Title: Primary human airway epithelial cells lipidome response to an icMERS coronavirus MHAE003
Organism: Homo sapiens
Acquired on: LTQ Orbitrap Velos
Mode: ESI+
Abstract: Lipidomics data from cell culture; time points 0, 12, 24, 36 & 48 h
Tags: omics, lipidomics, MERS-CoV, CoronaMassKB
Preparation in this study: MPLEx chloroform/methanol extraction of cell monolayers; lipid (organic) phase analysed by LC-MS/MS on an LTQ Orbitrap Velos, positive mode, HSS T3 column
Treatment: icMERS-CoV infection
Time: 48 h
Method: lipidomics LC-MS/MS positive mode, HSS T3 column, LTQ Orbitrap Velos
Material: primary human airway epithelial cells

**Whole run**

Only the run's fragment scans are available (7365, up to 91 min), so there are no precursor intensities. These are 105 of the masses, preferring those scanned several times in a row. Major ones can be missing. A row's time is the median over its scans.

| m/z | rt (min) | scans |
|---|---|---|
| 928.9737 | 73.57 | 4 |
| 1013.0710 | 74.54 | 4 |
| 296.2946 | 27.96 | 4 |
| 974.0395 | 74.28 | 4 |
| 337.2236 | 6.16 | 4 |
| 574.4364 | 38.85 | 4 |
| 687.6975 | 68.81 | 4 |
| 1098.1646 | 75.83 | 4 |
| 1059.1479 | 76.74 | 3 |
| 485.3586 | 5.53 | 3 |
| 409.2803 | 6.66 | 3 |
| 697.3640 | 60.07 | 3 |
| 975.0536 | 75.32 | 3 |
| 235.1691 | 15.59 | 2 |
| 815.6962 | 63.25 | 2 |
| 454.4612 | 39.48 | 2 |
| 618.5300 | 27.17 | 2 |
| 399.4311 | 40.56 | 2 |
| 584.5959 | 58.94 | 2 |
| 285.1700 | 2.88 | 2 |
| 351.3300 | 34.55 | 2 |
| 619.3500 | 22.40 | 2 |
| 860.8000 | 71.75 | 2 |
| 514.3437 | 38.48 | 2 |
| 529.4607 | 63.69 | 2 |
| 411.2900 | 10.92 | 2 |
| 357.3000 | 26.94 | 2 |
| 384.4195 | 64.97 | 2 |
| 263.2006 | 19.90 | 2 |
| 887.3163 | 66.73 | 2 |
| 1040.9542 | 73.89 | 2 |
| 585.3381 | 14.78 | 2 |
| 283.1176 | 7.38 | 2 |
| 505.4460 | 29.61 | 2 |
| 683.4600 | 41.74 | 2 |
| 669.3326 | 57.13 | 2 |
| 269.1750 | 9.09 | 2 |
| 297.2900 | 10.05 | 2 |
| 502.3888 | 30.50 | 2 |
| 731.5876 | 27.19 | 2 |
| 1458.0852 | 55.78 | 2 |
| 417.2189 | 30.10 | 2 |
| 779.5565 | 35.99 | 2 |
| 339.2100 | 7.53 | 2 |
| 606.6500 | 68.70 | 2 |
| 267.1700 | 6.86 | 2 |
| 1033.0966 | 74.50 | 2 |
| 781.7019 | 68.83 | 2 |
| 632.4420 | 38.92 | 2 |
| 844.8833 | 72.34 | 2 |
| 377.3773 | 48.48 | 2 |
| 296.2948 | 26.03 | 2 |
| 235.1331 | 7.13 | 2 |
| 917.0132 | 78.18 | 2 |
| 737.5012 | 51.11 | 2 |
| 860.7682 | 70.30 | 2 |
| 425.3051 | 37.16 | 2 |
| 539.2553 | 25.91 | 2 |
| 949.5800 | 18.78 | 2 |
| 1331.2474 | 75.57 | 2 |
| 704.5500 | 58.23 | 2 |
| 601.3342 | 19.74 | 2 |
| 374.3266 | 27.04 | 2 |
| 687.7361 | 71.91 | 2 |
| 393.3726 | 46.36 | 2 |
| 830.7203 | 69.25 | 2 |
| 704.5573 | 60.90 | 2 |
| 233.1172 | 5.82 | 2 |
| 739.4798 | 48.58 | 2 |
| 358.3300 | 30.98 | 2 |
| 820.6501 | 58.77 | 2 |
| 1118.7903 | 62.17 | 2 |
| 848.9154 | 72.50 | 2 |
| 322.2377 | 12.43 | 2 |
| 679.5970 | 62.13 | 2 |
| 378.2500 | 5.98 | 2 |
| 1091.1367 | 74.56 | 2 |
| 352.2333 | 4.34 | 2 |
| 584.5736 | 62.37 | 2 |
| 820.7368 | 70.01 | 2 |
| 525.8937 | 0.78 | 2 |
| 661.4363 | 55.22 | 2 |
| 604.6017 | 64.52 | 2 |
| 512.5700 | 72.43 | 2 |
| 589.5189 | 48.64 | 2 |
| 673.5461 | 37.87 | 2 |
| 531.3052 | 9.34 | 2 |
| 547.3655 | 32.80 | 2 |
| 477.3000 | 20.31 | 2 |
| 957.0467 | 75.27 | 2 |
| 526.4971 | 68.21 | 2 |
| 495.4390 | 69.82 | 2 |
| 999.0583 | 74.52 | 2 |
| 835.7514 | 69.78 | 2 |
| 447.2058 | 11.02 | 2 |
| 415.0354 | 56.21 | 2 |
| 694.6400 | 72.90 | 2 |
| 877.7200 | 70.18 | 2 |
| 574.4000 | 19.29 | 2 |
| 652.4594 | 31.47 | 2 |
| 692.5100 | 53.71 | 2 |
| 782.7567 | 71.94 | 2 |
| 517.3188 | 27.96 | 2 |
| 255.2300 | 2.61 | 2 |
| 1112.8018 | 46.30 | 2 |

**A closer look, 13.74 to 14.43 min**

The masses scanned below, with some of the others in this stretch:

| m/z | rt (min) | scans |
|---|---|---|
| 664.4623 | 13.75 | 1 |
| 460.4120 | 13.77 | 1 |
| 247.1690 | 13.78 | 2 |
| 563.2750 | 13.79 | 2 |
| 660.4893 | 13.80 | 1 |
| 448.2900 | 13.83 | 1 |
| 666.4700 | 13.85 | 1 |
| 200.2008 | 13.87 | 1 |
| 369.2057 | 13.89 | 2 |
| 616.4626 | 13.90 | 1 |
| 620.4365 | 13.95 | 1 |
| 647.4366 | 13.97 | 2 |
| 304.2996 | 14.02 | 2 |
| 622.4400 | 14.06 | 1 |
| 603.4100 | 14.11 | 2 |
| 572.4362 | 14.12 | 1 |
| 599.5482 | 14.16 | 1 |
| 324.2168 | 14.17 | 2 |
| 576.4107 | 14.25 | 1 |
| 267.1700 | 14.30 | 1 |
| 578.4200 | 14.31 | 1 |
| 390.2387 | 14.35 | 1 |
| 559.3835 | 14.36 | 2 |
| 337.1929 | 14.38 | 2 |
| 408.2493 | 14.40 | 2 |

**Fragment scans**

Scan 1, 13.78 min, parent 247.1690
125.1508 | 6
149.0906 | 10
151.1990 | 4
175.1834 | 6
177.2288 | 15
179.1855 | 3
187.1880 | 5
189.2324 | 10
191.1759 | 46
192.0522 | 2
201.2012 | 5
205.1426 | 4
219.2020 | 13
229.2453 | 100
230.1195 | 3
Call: Ion formula C16H23O2+; adduct and structure open. A better scan would help confirm this. Much of the strong signal is not assigned to this ion.

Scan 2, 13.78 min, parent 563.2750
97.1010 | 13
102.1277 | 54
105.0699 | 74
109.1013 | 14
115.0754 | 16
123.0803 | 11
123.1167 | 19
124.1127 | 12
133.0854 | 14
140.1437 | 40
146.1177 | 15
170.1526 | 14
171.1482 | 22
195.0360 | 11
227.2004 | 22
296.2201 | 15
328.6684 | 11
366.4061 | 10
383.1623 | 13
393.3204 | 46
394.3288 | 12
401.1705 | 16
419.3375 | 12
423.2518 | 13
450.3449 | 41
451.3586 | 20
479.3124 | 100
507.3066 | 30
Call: Fragments with one fitting formula: 140.1437 C9H18N+, 124.1127 C8H14N+, 123.1167 C9H15+, 109.1013 C8H13+, 105.0699 C8H9+, 102.1277 C6H16N+, 97.1010 C7H13+. No formula scored well. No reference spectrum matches.

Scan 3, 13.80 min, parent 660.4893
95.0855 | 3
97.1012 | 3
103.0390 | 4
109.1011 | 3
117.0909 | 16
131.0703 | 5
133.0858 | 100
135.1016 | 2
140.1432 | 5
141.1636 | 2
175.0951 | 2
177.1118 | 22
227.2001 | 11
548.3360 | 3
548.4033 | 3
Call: [M+NH4]+ of C32H66O12; a weak lead is CCCCCCCCCCOCCOCCOCCOCCOCCOCCOCCOCCOCCOCCOCCO or something close to it. Likely class: Organooxygen compounds.
Fragment ions:
227.2001 = C14H27O2+
177.1118 = C8H17O4+
133.0858 = C6H13O3+
131.0703 = C6H11O3+
117.0909 = C6H13O2+
103.0390 = C4H7O3+

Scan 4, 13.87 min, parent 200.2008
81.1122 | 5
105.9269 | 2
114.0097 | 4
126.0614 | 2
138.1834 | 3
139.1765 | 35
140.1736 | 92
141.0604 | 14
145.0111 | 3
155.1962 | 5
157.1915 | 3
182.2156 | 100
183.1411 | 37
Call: Best ion formula, uncertain: C12H26NO+. A better scan would help confirm this. Much of the strong signal is not assigned to this ion.

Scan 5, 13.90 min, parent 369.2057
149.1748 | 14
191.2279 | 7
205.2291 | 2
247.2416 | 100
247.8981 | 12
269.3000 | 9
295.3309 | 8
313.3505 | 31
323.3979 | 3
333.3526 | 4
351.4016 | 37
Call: Ion formula C23H29O4+; adduct and structure open. A better scan would help confirm this. Much of the strong signal is not assigned to this ion.

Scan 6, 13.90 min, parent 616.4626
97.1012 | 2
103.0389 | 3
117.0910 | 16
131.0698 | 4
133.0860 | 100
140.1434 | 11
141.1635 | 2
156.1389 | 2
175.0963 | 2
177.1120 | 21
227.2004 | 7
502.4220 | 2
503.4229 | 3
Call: [M+NH4]+ of C30H62O11; a weak lead is CCCCCCCCCCOCCOCCOCCOCCOCCOCCOCCOCCOCCOCCO or something close to it. Likely class: Organooxygen compounds.
Fragment ions:
227.2004 = C14H27O2+
177.1120 = C8H17O4+
133.0860 = C6H13O3+
117.0910 = C6H13O2+

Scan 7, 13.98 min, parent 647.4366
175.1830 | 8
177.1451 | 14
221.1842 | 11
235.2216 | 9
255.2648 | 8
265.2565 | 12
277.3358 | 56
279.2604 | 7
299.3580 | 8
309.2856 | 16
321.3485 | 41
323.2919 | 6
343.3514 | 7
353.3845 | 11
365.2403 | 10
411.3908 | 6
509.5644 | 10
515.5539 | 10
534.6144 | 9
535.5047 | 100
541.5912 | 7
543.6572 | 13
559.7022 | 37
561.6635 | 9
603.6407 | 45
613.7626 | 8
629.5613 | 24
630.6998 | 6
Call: Ion formula C34H63O11+; adduct and structure open. A better scan would help confirm this. Much of the strong signal is not assigned to this ion.

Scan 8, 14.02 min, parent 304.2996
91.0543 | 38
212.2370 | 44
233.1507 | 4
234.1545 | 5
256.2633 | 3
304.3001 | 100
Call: [M]+ of C21H38N; a weak lead is Benzododecinium, CCCCCCCCCCCC[N+](C)(C)Cc1ccccc1 or something close to it. Likely class: Benzene and substituted derivatives.
Fragment ions:
304.3001 = C21H38N+ precursor
212.2370 = C14H30N+ (C7H8 lost)
91.0543 = C7H7+

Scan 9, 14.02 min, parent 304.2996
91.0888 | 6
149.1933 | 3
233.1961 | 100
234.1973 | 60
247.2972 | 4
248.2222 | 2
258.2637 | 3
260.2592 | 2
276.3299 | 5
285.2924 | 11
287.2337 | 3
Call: Ion formula C21H38N+; adduct and structure open. A better scan would help confirm this. Much of the strong signal is not assigned to this ion.

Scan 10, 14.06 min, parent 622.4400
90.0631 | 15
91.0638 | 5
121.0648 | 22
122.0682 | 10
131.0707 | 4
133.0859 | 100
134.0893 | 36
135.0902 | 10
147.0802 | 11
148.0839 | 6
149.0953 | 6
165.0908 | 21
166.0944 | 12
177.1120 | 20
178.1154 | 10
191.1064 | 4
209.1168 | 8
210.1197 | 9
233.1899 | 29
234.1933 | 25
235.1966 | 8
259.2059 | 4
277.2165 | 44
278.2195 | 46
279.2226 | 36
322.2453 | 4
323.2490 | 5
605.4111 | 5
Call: C32H62NO10+; most likely C32H58O10 as [M+NH4]+. No structure assigned. The selected precursor is its M+2 isotope peak.

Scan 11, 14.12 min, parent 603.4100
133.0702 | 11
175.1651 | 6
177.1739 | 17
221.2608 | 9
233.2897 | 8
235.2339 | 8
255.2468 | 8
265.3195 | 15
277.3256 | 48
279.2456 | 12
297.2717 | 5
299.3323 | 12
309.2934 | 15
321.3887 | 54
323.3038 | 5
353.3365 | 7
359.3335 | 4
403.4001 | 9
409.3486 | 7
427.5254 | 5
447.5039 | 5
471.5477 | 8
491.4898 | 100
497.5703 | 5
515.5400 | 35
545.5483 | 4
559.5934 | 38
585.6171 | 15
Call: Best ion formula, uncertain: C32H59O10+. A better scan would help confirm this. Much of the strong signal is not assigned to this ion.

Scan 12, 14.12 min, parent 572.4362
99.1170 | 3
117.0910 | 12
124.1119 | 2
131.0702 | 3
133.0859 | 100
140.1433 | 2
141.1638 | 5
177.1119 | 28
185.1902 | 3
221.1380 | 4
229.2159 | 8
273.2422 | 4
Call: [M+NH4]+ of C28H58O10; a weak lead is CCCCCCCCCCOCCOCCOCCOCCOCCOCCOCCOCCOCCO or something close to it. Likely class: Organooxygen compounds.
Fragment ions:
229.2159 = C14H29O2+
221.1380 = C10H21O5+
177.1119 = C8H17O4+
141.1638 = C10H21+
133.0859 = C6H13O3+
117.0910 = C6H13O2+

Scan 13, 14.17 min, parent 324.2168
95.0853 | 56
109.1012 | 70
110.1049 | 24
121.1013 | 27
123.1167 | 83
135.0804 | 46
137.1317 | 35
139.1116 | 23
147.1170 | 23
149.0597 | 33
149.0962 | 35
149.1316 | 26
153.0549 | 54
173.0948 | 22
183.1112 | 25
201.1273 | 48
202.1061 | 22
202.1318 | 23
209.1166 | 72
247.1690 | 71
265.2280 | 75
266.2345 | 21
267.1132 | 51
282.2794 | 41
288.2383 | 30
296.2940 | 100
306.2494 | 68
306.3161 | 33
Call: Best ion formula, uncertain: C18H30NO4+.
Fragment ions:
247.1690 = C16H23O2+ (C2H7NO2 lost)
209.1166 = C12H17O3+
202.1061 = C9H16NO4+
153.0549 = C8H9O3+
149.1316 = C11H17+
149.0962 = C10H13O+
149.0597 = C9H9O2+
147.1170 = C11H15+
139.1116 = C9H15O+
137.1317 = C10H17+
135.0804 = C9H11O+
123.1167 = C9H15+
121.1013 = C9H13+
109.1012 = C8H13+
95.0853 = C7H11+

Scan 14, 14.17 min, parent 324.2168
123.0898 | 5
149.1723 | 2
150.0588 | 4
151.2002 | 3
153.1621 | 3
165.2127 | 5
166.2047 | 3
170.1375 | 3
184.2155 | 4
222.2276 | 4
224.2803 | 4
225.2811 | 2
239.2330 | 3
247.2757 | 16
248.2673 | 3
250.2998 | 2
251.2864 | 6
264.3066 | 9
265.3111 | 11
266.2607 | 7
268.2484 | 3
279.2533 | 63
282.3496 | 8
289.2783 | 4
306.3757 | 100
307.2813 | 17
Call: Best ion formula, uncertain: C18H30NO4+. A better scan would help confirm this. Much of the strong signal is not assigned to this ion.

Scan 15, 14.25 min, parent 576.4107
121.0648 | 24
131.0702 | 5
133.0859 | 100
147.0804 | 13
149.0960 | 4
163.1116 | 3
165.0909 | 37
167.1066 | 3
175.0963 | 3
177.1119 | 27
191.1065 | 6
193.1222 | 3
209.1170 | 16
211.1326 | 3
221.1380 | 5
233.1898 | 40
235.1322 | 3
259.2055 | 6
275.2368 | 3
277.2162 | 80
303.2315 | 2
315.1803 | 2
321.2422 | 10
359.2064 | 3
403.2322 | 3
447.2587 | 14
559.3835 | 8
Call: [M+NH4]+ of C30H54O9; best candidate, uncertain: Anapoe-X-114, CC(C)(C)CC(C)(C)c1ccc(OCCOCCOCCOCCOCCOCCOCCOCCO)cc1. Likely class: Benzene and substituted derivatives.
Fragment ions:
559.3835 = C30H55O9+ (NH3 lost)
447.2587 = C22H39O9+
277.2162 = C18H29O2+
259.2055 = C18H27O+
233.1898 = C16H25O+
221.1380 = C10H21O5+
209.1170 = C12H17O3+
191.1065 = C12H15O2+
177.1119 = C8H17O4+
165.0909 = C10H13O2+
149.0960 = C10H13O+
147.0804 = C10H11O+
133.0859 = C6H13O3+
131.0702 = C6H11O3+
121.0648 = C8H9O+
Chance of each structure for C30H54O9 [M+NH4]+:
Anapoe-X-114, CC(C)(C)CC(C)(C)c1ccc(OCCOCCOCCOCCOCCOCCOCCOCCO)cc1, p=0.61
not listed, p=0.39

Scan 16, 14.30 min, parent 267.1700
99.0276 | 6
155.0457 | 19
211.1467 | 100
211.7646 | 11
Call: Best ion formula, uncertain: C14H23N2O3+. Much of the strong signal is not assigned to this ion.

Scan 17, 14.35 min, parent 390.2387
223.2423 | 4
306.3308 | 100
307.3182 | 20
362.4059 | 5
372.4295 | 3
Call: Best ion formula, uncertain: C21H32N3O4+. Another ion of the same compound would help confirm this. Much of the strong signal is not assigned to this ion.

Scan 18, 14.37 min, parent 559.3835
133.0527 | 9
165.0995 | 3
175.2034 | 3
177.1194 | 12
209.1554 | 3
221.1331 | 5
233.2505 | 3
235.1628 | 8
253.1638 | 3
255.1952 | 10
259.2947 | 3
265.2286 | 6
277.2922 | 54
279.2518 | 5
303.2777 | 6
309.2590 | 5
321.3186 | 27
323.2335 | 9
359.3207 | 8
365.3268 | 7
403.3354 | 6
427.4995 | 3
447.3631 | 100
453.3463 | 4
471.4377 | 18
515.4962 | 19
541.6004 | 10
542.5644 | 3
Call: Ion formula C30H55O9+; adduct and structure open. A better scan would help confirm this. Much of the strong signal is not assigned to this ion.

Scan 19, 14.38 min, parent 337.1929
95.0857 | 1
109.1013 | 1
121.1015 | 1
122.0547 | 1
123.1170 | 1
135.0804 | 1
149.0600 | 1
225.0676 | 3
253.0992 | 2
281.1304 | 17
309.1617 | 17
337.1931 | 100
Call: Precursor loses C2H4 to 309.1617, C4H8 to 281.1304. Fragments with one fitting formula: 123.1170 C9H15+, 109.1013 C8H13+, 95.0857 C7H11+. No formula scored well. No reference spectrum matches.

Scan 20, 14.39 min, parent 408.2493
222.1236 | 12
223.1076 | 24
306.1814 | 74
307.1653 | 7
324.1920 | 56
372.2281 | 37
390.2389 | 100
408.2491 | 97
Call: Best ion formula, uncertain: C21H34N3O5+.
Fragment ions:
408.2491 = C21H34N3O5+ precursor
390.2389 = C21H32N3O4+ (H2O lost)
372.2281 = C21H30N3O3+ (2 H2O lost)
324.1920 = C16H26N3O4+ (C5H8O lost)
307.1653 = C16H23N2O4+
306.1814 = C16H24N3O3+
223.1076 = C11H15N2O3+
222.1236 = C11H16N3O2+

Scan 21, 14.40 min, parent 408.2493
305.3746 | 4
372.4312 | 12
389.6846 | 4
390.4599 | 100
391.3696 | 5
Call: Best ion formula, uncertain: C21H34N3O5+. A better scan would help confirm this. Much of the strong signal is not assigned to this ion.

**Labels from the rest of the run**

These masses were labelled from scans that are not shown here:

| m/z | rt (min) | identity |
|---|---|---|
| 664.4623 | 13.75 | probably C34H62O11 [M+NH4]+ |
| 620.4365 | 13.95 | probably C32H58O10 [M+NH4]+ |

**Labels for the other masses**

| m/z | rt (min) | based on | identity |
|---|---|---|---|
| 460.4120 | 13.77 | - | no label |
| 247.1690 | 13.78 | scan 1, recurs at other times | probably C16H23O2+ (the spectrum may be mixed) (perhaps background, or a peak's tail) |
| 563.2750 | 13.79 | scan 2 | no label |
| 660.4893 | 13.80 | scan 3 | tentatively CCCCCCCCCCOCCOCCOCCOCCOCCOCCOCCOCCOCCOCCOCCO or an isomer, C32H66O12 [M+NH4]+, usually a lab contaminant |
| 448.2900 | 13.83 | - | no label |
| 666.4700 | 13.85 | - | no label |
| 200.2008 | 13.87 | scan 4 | tentatively C12H26NO+ (the spectrum may be mixed) |
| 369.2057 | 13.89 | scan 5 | probably C23H29O4+ (the spectrum may be mixed) |
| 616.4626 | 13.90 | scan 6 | tentatively CCCCCCCCCCOCCOCCOCCOCCOCCOCCOCCOCCOCCOCCO or an isomer, C30H62O11 [M+NH4]+, usually a lab contaminant |
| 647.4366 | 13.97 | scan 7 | probably C34H63O11+ (the spectrum may be mixed) |
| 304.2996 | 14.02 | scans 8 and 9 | tentatively Benzododecinium or an isomer, C21H38N [M]+, usually a lab contaminant |
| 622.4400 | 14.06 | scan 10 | perhaps an isotope peak of C32H62NO10+ |
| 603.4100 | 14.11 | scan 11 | tentatively C32H59O10+ (the spectrum may be mixed) |
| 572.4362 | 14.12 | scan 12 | tentatively CCCCCCCCCCOCCOCCOCCOCCOCCOCCOCCOCCOCCO or an isomer, C28H58O10 [M+NH4]+, usually a lab contaminant |
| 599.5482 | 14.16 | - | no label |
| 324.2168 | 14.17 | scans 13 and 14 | tentatively C18H30NO4+ |
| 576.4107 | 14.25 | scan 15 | tentatively Anapoe-X-114, C30H54O9 [M+NH4]+, usually a lab contaminant |
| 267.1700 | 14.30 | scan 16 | tentatively C14H23N2O3+ (the spectrum may be mixed) |
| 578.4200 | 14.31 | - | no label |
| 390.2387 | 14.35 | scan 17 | tentatively C21H32N3O4+ (the spectrum may be mixed) |
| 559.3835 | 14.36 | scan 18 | probably C30H55O9+ (the spectrum may be mixed) |
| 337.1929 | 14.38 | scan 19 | no label |
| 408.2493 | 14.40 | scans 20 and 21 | tentatively C21H34N3O5+ |